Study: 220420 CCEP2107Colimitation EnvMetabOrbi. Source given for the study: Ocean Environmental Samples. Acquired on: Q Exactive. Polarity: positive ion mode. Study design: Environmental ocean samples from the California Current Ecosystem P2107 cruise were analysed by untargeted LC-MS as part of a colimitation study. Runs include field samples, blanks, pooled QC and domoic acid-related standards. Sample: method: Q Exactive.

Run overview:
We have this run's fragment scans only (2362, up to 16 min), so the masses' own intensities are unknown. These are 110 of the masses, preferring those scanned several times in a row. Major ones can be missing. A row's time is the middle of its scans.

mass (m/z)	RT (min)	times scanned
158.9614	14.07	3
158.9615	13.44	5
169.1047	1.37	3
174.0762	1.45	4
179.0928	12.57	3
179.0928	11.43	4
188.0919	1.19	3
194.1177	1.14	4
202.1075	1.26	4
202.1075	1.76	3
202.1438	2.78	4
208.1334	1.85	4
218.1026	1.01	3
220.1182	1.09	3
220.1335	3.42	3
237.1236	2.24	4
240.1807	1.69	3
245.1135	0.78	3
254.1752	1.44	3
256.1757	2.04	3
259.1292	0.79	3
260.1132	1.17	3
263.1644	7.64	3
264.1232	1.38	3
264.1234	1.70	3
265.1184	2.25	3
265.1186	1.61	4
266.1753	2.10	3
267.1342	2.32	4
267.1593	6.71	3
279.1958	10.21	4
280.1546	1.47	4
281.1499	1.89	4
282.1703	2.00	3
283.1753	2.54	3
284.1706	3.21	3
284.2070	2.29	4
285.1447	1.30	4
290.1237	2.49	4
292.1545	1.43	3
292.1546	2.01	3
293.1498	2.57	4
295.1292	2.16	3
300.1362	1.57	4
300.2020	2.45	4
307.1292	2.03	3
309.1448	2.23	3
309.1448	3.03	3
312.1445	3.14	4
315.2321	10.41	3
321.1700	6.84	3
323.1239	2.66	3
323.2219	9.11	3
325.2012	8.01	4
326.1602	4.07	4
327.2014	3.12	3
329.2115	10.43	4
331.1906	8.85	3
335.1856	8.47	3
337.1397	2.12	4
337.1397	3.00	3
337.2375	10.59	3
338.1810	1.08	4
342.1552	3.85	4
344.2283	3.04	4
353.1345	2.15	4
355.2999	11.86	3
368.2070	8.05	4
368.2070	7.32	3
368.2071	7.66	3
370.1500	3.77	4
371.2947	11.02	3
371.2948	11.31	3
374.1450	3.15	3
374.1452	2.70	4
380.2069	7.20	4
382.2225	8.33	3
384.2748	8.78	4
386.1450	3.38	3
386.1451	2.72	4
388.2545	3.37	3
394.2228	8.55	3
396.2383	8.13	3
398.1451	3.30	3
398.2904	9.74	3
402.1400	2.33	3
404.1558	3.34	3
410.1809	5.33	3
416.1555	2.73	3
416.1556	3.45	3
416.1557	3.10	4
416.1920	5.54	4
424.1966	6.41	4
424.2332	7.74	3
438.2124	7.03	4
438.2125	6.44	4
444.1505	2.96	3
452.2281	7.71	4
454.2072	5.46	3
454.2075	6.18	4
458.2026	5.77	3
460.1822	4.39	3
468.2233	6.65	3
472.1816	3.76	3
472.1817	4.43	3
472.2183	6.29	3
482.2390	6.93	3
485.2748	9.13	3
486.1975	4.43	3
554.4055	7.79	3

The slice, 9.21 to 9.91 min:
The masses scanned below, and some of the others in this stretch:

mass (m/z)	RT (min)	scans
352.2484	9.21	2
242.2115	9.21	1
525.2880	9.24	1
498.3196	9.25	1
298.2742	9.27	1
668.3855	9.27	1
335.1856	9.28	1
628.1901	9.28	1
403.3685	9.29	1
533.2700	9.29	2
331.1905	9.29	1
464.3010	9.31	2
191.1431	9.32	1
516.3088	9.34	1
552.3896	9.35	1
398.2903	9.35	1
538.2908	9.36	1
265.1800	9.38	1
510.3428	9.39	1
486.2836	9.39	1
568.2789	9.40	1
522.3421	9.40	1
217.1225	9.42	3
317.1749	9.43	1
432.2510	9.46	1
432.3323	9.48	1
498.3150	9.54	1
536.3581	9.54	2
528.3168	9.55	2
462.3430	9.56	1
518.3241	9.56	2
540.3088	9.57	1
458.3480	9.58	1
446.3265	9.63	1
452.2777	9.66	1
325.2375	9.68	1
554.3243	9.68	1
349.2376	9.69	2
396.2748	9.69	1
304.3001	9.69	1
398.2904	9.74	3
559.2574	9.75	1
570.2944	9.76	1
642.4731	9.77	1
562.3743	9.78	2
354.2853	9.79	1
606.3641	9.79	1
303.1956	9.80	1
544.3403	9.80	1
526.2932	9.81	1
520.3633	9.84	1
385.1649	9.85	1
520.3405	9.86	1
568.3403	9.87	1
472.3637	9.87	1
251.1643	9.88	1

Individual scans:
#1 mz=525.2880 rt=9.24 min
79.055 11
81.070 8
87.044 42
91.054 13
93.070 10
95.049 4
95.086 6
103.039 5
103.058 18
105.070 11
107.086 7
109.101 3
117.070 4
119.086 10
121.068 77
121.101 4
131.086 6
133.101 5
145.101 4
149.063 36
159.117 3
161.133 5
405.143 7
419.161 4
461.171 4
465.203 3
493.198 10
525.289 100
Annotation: Tentative formulas, best first: C28H45O7S+ 0.56. Assuming C28H45O7S+: peaks explained: 161.133 C12H17+, 159.117 C12H15+, 149.063 C6H13O2S+, 145.101 C11H13+, 133.101 C10H13+, 131.086 C10H11+, 121.101 C9H13+, 121.068 C5H13OS+, 119.086 C9H11+, 117.070 C9H9+, 109.101 C8H13+, 107.086 C8H11+, 105.070 C8H9+, 103.058 C5H11S+, 103.039 C4H7O3+, 95.086 C7H11+, 95.049 C6H7O+, 93.070 C7H9+, 91.054 C7H7+, 87.044 C4H7O2+, 81.070 C6H9+, 79.055 C6H7+.

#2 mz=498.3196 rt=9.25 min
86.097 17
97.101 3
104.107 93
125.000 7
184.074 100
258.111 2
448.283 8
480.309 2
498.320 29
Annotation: A weak lead: LPC 15:0;O, C23H48NO8P, [M+H]+.
Assigned peaks: 498.320: C23H49NO8P+ (precursor); 448.283: C22H43NO6P+; 184.074: C5H15NO4P+; 125.000: C2H6O4P+; 104.107: C5H14NO+; 86.097: C5H12N+

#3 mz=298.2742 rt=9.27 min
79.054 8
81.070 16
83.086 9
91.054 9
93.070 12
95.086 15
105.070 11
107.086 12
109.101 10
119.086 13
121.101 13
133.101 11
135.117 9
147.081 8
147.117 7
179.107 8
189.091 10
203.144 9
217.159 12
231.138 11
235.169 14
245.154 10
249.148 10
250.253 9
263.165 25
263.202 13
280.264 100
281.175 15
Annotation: Ion C18H36NO2+, likely [M+H]+ of C18H35NO2; structure open.
Assigned peaks: 280.264: C18H34NO+ (loss of H2O); 250.253: C17H32N+ (loss of CH4O2); 147.117: C11H15+; 135.117: C10H15+; 133.101: C10H13+; 121.101: C9H13+; 119.086: C9H11+; 109.101: C8H13+; 107.086: C8H11+; 105.070: C8H9+; 95.086: C7H11+; 93.070: C7H9+; 91.054: C7H7+; 83.086: C6H11+; 81.070: C6H9+; 79.054: C6H7+

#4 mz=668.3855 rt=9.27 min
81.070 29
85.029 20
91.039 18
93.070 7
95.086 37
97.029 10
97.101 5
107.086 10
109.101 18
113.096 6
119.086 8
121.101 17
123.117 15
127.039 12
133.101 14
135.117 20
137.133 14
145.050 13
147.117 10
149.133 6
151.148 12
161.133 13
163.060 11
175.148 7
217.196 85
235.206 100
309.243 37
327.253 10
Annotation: Ion formula probably C31H58NO14+.
Assigned peaks: 327.253: C19H35O4+; 309.243: C19H33O3+; 235.206: C16H27O+; 217.196: C16H25+; 175.148: C13H19+; 163.060: C6H11O5+; 161.133: C12H17+; 151.148: C11H19+; 149.133: C11H17+; 147.117: C11H15+; 145.050: C6H9O4+; 137.133: C10H17+; 135.117: C10H15+; 133.101: C10H13+; 127.039: C6H7O3+; 123.117: C9H15+; 121.101: C9H13+; 119.086: C9H11+; 113.096: C7H13O+; 109.101: C8H13+; 107.086: C8H11+; 97.101: C7H13+; 97.029: C5H5O2+; 95.086: C7H11+; 93.070: C7H9+; 91.039: C3H7O3+; 85.029: C4H5O2+; 81.070: C6H9+

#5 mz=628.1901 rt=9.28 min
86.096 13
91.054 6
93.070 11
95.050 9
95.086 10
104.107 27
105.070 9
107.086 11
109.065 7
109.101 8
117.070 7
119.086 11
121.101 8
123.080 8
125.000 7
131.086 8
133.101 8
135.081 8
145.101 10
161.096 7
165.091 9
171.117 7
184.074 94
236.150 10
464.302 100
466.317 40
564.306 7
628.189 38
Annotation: Small ions: 171.117 C13H15+, 165.091 C10H13O2+, 135.081 C9H11O+, 133.101 C10H13+, 131.086 C10H11+, 123.080 C8H11O+, 121.101 C9H13+, 119.086 C9H11+, 117.070 C9H9+, 109.101 C8H13+, 109.065 C7H9O+, 107.086 C8H11+, 105.070 C8H9+, 104.107 C5H14NO+, 95.086 C7H11+, 95.050 C6H7O+, 93.070 C7H9+, 91.054 C7H7+, 86.096 C5H12N+. Possible markers: 104.107 (choline).

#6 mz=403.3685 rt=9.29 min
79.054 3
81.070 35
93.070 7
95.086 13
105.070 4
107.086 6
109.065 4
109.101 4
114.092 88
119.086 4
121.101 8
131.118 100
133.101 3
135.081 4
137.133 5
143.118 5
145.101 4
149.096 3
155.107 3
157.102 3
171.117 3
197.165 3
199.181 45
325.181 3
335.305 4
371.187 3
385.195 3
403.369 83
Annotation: Ion C26H47N2O+, likely [M+H]+ of C26H46N2O; structure open. Class: Prenol lipids.
Assigned peaks: 403.369: C26H47N2O+ (precursor); 199.181: C11H23N2O+; 143.118: C7H15N2O+; 137.133: C10H17+; 131.118: C6H15N2O+; 121.101: C9H13+; 119.086: C9H11+; 114.092: C6H12NO+; 109.101: C8H13+; 107.086: C8H11+; 95.086: C7H11+; 93.070: C7H9+; 81.070: C6H9+
Ranked candidates for C26H46N2O [M+H]+: CC(=O)NCCCCN(CC=C(C)C)CC=C(C)CCC=C(C)CCC=C(C)C (in silico) (0.16); something else (0.84)

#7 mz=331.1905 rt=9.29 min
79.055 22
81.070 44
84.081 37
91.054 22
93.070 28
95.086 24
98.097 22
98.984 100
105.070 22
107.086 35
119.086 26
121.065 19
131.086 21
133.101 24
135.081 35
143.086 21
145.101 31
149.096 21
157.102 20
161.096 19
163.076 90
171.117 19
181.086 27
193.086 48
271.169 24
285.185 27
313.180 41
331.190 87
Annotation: Mass differences fit H2O to 313.180, CH2O2 to 285.185, C2H4O2 to 271.169. Small ions: 171.117 C13H15+, 157.102 C12H13+, 149.096 C10H13O+, 145.101 C11H13+, 143.086 C11H11+, 135.081 C9H11O+, 133.101 C10H13+, 131.086 C10H11+, 121.065 C8H9O+, 119.086 C9H11+, 107.086 C8H11+, 105.070 C8H9+, 98.097 C6H12N+, 95.086 C7H11+, 93.070 C7H9+, 91.054 C7H7+, 84.081 C5H10N+, 81.070 C6H9+, 79.055 C6H7+. Possible markers: 91.054 (benzyl or tropylium), 84.081 (lysine or pipecolate immonium).

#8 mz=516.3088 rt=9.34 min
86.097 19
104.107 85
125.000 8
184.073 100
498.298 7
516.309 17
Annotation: Level 3: LPC 18:4 | C26H46NO7P | [M+H]+. The chain is known only by its carbons and double bonds.
Assigned peaks: 516.309: C26H47NO7P+ (precursor); 498.298: C26H45NO6P+ (loss of H2O); 184.073: C5H15NO4P+; 125.000: C2H6O4P+; 104.107: C5H14NO+; 86.097: C5H12N+

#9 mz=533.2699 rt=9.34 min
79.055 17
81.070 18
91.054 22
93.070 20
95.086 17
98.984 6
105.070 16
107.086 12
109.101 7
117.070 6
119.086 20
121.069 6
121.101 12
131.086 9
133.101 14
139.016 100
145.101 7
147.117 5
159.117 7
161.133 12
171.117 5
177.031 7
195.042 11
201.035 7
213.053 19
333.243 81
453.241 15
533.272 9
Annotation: Small ions: 161.133 C12H17+, 159.117 C12H15+, 147.117 C11H15+, 145.101 C11H13+, 133.101 C10H13+, 131.086 C10H11+, 121.101 C9H13+, 119.086 C9H11+, 117.070 C9H9+, 109.101 C8H13+, 107.086 C8H11+, 105.070 C8H9+, 95.086 C7H11+, 93.070 C7H9+, 91.054 C7H7+, 81.070 C6H9+, 79.055 C6H7+. Possible markers: 91.054 (benzyl or tropylium). Tentative formulas, best first: C26H46O7PS+ 0.10.

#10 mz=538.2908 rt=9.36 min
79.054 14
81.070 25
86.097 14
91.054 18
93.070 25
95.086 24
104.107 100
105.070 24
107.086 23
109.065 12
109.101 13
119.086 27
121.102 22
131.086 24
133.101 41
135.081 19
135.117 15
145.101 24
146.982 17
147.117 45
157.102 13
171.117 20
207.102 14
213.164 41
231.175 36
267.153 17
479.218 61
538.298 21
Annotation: Appears at about the same time as scan 8, and together they fit one molecule, C26H46NO7P, as [M+H]+ there and [M+Na]+ here. That would make the ion C26H46NNaO7P+.
Assigned peaks: 479.218: C23H37NaO7P+ (loss of C3H9N); 231.175: C16H23O+; 213.164: C16H21+; 207.102: C12H15O3+; 171.117: C13H15+; 157.102: C12H13+; 147.117: C11H15+; 146.982: C2H5NaO4P+; 145.101: C11H13+; 135.117: C10H15+; 135.081: C9H11O+; 133.101: C10H13+; 131.086: C10H11+; 121.102: C9H13+; 119.086: C9H11+; 109.101: C8H13+; 109.065: C7H9O+; 107.086: C8H11+; 105.070: C8H9+; 104.107: C5H14NO+; 95.086: C7H11+; 93.070: C7H9+; 91.054: C7H7+; 86.097: C5H12N+; 81.070: C6H9+; 79.054: C6H7+

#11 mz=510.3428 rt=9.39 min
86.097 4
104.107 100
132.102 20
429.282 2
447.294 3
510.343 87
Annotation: Likely LDGCC 18:4, CCC=CCC=CCC=CCC=CCCCCC(=O)OCC(O)COC(OCC[N+](C)(C)C)C(=O)[O-] or a close isomer (C28H47NO7, [M+H]+). Class: Fatty Acyls.
Assigned peaks: 510.343: C28H48NO7+ (precursor); 132.102: C6H14NO2+; 104.107: C5H14NO+; 86.097: C5H12N+

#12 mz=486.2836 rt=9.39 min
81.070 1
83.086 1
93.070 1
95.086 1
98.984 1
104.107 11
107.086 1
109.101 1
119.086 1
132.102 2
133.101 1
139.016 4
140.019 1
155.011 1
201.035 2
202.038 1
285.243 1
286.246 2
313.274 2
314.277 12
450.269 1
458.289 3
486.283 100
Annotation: Ion C26H41NNaO6+, likely [M+Na]+ of C26H41NO6; structure open. This ion alone may not settle the call.
Assigned peaks: 486.283: C26H41NNaO6+ (precursor); 458.289: C25H41NNaO5+ (loss of CO); 313.274: C19H37O3+; 285.243: C17H33O3+; 133.101: C10H13+; 132.102: C6H14NO2+; 119.086: C9H11+; 109.101: C8H13+; 107.086: C8H11+; 104.107: C5H14NO+; 95.086: C7H11+; 93.070: C7H9+; 83.086: C6H11+; 81.070: C6H9+

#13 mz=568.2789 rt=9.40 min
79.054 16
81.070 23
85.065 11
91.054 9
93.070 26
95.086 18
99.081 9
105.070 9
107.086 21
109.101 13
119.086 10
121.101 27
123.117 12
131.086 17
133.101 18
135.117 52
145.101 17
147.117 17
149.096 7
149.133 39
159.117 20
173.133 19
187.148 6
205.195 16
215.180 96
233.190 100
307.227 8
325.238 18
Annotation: A weak lead: SQMG 16:3, C25H42O11S, [M+NH4]+.
Assigned peaks: 325.238: C19H33O4+; 307.227: C19H31O3+; 233.190: C16H25O+; 215.180: C16H23+; 205.195: C15H25+; 187.148: C14H19+; 173.133: C13H17+; 159.117: C12H15+; 149.133: C11H17+; 149.096: C10H13O+; 147.117: C11H15+; 145.101: C11H13+; 135.117: C10H15+; 133.101: C10H13+; 131.086: C10H11+; 123.117: C9H15+; 121.101: C9H13+; 119.086: C9H11+; 109.101: C8H13+; 107.086: C8H11+; 105.070: C8H9+; 99.081: C6H11O+; 95.086: C7H11+; 93.070: C7H9+; 91.054: C7H7+; 85.065: C5H9O+; 81.070: C6H9+; 79.054: C6H7+

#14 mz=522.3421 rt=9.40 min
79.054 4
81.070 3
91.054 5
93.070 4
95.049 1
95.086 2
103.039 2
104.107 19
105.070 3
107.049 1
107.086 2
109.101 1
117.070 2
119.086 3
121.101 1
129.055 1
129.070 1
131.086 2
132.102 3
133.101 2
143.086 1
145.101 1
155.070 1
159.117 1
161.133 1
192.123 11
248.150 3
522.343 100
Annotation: Ion formula probably C29H48NO7+.
Assigned peaks: 522.343: C29H48NO7+ (precursor); 248.150: C11H22NO5+; 192.123: C8H18NO4+; 161.133: C12H17+; 155.070: C8H11O3+; 145.101: C11H13+; 133.101: C10H13+; 132.102: C6H14NO2+; 131.086: C10H11+; 121.101: C9H13+; 119.086: C9H11+; 117.070: C9H9+; 107.086: C8H11+; 105.070: C8H9+; 104.107: C5H14NO+; 103.039: C4H7O3+; 95.086: C7H11+; 95.049: C6H7O+; 93.070: C7H9+; 91.054: C7H7+; 81.070: C6H9+; 79.054: C6H7+

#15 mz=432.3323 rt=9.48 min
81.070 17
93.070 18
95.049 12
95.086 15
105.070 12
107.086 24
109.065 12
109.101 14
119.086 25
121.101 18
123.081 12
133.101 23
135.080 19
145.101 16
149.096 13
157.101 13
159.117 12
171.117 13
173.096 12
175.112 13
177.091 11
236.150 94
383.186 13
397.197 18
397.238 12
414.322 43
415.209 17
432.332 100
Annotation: Ion formula probably C23H46NO6+.
Assigned peaks: 432.332: C23H46NO6+ (precursor); 414.322: C23H44NO5+ (loss of H2O); 236.150: C10H22NO5+; 177.091: C11H13O2+; 175.112: C12H15O+; 173.096: C12H13O+; 171.117: C13H15+; 159.117: C12H15+; 157.101: C12H13+; 149.096: C10H13O+; 145.101: C11H13+; 135.080: C9H11O+; 133.101: C10H13+; 123.081: C8H11O+; 121.101: C9H13+; 119.086: C9H11+; 109.101: C8H13+; 109.065: C7H9O+; 107.086: C8H11+; 105.070: C8H9+; 95.086: C7H11+; 95.049: C6H7O+; 93.070: C7H9+; 81.070: C6H9+

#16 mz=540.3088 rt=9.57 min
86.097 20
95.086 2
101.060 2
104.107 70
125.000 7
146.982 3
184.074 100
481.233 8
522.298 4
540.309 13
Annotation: Ion formula probably C26H48NNaO7P+.
Assigned peaks: 540.309: C26H48NNaO7P+ (precursor); 481.233: C23H39NaO7P+ (loss of C3H9N); 104.107: C5H14NO+; 86.097: C5H12N+

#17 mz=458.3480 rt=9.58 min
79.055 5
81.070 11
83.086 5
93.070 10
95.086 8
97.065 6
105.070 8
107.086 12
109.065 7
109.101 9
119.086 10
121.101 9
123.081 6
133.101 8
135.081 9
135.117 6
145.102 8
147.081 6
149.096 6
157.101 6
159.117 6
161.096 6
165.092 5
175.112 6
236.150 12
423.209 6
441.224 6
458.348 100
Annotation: Level 3: LDGTS 15:1 | C25H47NO6 | [M+H]+.
Assigned peaks: 458.348: C25H48NO6+ (precursor); 236.150: C10H22NO5+; 175.112: C12H15O+; 165.092: C10H13O2+; 161.096: C11H13O+; 159.117: C12H15+; 157.101: C12H13+; 149.096: C10H13O+; 147.081: C10H11O+; 145.102: C11H13+; 135.117: C10H15+; 135.081: C9H11O+; 133.101: C10H13+; 123.081: C8H11O+; 121.101: C9H13+; 119.086: C9H11+; 109.101: C8H13+; 109.065: C7H9O+; 107.086: C8H11+; 105.070: C8H9+; 97.065: C6H9O+; 95.086: C7H11+; 93.070: C7H9+; 83.086: C6H11+; 81.070: C6H9+; 79.055: C6H7+

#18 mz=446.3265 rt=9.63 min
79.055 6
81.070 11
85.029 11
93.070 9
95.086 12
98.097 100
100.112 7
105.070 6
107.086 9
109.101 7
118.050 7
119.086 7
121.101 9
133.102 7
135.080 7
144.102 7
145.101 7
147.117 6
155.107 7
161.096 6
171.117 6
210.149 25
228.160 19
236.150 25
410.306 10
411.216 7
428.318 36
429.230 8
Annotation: The ion is C27H44NO4+.
Assigned peaks: 410.306: C27H40NO2+ (loss of 2 H2O); 228.160: C12H22NO3+; 210.149: C12H20NO2+; 171.117: C13H15+; 161.096: C11H13O+; 155.107: C9H15O2+; 147.117: C11H15+; 145.101: C11H13+; 144.102: C7H14NO2+; 135.080: C9H11O+; 133.102: C10H13+; 121.101: C9H13+; 119.086: C9H11+; 118.050: C4H8NO3+; 109.101: C8H13+; 107.086: C8H11+; 105.070: C8H9+; 100.112: C6H14N+; 98.097: C6H12N+; 95.086: C7H11+; 93.070: C7H9+; 85.029: C4H5O2+; 81.070: C6H9+; 79.055: C6H7+

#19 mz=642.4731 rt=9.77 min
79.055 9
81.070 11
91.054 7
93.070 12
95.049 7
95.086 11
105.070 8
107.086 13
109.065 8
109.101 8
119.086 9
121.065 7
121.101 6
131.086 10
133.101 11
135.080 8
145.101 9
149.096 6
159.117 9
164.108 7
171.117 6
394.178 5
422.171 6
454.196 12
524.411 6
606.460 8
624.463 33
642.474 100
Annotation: The ion is C39H64NO6+.
Assigned peaks: 642.474: C39H64NO6+ (precursor); 624.463: C39H62NO5+ (loss of H2O); 524.411: C34H54NO3+; 171.117: C13H15+; 164.108: C10H14NO+; 159.117: C12H15+; 149.096: C10H13O+; 145.101: C11H13+; 135.080: C9H11O+; 133.101: C10H13+; 131.086: C10H11+; 121.101: C9H13+; 121.065: C8H9O+; 119.086: C9H11+; 109.101: C8H13+; 109.065: C7H9O+; 107.086: C8H11+; 105.070: C8H9+; 95.086: C7H11+; 95.049: C6H7O+; 93.070: C7H9+; 91.054: C7H7+; 81.070: C6H9+; 79.055: C6H7+

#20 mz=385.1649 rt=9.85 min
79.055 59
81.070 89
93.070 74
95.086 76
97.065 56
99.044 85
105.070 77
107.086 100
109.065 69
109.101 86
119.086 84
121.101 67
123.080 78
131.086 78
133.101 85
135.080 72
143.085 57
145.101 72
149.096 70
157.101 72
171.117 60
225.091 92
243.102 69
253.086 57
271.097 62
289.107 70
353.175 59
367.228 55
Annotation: The ion is C22H25O6+. This scan alone may not settle the call.
Assigned peaks: 289.107: C16H17O5+ (loss of C6H8O); 271.097: C16H15O4+; 253.086: C16H13O3+; 243.102: C15H15O3+; 225.091: C15H13O2+; 171.117: C13H15+; 157.101: C12H13+; 149.096: C10H13O+; 145.101: C11H13+; 143.085: C11H11+; 135.080: C9H11O+; 133.101: C10H13+; 131.086: C10H11+; 123.080: C8H11O+; 121.101: C9H13+; 119.086: C9H11+; 109.101: C8H13+; 109.065: C7H9O+; 107.086: C8H11+; 105.070: C8H9+; 99.044: C5H7O2+; 97.065: C6H9O+; 95.086: C7H11+; 93.070: C7H9+; 81.070: C6H9+; 79.055: C6H7+

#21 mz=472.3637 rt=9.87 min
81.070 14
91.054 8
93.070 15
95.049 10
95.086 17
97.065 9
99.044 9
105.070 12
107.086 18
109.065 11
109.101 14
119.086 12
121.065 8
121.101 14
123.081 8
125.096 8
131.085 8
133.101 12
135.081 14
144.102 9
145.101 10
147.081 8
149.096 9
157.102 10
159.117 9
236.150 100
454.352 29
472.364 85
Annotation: Fragments are those of a lyso-DGTS or lyso-DGTA betaine lipid. Mass fits LDGTS 16:1, C26H49NO6, as [M+H]+.
Assigned peaks: 472.364: C26H50NO6+ (precursor); 454.352: C26H48NO5+ (loss of H2O); 236.150: C10H22NO5+; 159.117: C12H15+; 157.102: C12H13+; 149.096: C10H13O+; 147.081: C10H11O+; 145.101: C11H13+; 144.102: C7H14NO2+; 135.081: C9H11O+; 133.101: C10H13+; 131.085: C10H11+; 125.096: C8H13O+; 123.081: C8H11O+; 121.101: C9H13+; 121.065: C8H9O+; 119.086: C9H11+; 109.101: C8H13+; 109.065: C7H9O+; 107.086: C8H11+; 105.070: C8H9+; 99.044: C5H7O2+; 97.065: C6H9O+; 95.086: C7H11+; 95.049: C6H7O+; 93.070: C7H9+; 91.054: C7H7+; 81.070: C6H9+

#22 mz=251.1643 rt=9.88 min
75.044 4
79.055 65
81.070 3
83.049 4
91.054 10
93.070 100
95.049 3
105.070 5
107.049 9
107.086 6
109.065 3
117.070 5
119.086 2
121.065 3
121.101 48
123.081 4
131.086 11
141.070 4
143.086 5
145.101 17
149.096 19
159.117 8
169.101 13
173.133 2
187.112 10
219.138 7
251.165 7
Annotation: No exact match. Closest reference: Methyl dihydrojasmonate, cis-(+)-, CCCCCC1C(=O)CCC1CC(=O)OC ([M+H-H2O]+ 209.1536), shifted by +42.0106 (+C2H2O). That gives C15H23O3+. Treat the relationship as a lead only.
Assigned peaks: 251.165: C15H23O3+ (precursor); 219.138: C14H19O2+ (loss of CH4O); 159.117: C12H15+ (loss of C3H8O3); 149.096: C10H13O+; 131.086: C10H11+; 123.081: C8H11O+; 121.101: C9H13+; 121.065: C8H9O+; 119.086: C9H11+; 117.070: C9H9+; 109.065: C7H9O+; 107.086: C8H11+; 107.049: C7H7O+; 105.070: C8H9+; 95.049: C6H7O+; 93.070: C7H9+; 91.054: C7H7+; 81.070: C6H9+; 79.055: C6H7+; 75.044: C3H7O2+

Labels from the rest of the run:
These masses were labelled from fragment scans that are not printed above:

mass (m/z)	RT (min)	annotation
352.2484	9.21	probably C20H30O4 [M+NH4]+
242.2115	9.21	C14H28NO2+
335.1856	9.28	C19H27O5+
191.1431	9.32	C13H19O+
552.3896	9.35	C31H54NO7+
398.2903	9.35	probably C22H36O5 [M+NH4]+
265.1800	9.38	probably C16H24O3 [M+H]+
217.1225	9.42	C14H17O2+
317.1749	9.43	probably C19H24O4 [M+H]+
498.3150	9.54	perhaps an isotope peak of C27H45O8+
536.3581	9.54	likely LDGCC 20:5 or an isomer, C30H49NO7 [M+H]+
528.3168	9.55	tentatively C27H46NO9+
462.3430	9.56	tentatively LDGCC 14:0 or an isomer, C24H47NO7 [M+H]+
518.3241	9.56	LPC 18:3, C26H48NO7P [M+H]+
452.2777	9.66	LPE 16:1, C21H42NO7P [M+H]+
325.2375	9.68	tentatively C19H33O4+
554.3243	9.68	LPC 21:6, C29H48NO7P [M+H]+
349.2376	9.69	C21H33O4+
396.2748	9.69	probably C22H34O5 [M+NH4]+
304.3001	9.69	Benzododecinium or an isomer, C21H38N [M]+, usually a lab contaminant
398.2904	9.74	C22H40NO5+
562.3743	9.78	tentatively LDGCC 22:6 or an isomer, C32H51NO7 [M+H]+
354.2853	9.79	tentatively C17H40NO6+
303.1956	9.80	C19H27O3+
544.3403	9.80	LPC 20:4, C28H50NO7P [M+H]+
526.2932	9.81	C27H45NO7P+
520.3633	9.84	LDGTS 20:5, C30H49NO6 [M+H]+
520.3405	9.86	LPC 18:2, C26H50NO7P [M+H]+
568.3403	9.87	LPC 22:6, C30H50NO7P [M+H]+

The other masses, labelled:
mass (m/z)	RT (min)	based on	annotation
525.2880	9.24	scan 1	no label
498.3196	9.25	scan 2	tentatively LPC 15:0;O, C23H48NO8P [M+H]+
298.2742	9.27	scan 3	probably C18H35NO2 [M+H]+
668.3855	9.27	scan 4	tentatively C31H58NO14+
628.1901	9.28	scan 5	no label
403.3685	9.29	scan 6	probably C26H46N2O [M+H]+
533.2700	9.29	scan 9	no label
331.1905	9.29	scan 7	no label
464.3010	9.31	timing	probably [M+H]+ of the molecule that gives 486.2836 (C26H41NO6)
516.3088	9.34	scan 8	LPC 18:4, C26H46NO7P [M+H]+
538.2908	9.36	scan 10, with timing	probably [M+Na]+ of the molecule that gives 516.3088 (LPC 18:4)
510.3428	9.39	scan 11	likely LDGCC 18:4 or an isomer, C28H47NO7 [M+H]+
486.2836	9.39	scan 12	probably C26H41NO6 [M+Na]+
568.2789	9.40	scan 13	tentatively SQMG 16:3, C25H42O11S [M+NH4]+
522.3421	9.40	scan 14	tentatively C29H48NO7+
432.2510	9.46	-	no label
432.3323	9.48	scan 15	tentatively C23H46NO6+
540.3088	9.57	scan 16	tentatively C26H48NNaO7P+
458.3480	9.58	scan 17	LDGTS 15:1, C25H47NO6 [M+H]+
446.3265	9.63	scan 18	C27H44NO4+
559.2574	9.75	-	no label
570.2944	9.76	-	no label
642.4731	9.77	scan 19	C39H64NO6+
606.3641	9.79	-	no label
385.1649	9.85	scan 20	probably C22H25O6+
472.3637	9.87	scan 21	LDGTS 16:1, C26H49NO6 [M+H]+
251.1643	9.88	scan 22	C15H23O3+

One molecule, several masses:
- At 9.34 min, 2 masses probably come from one molecule, LPC 18:4 (C26H46NO7P): 516.3088 [M+H]+ and 538.2908 [M+Na]+.
- At 9.39 min, 2 masses probably come from one molecule, C26H41NO6: 486.2836 [M+Na]+ and 464.3010 [M+H]+.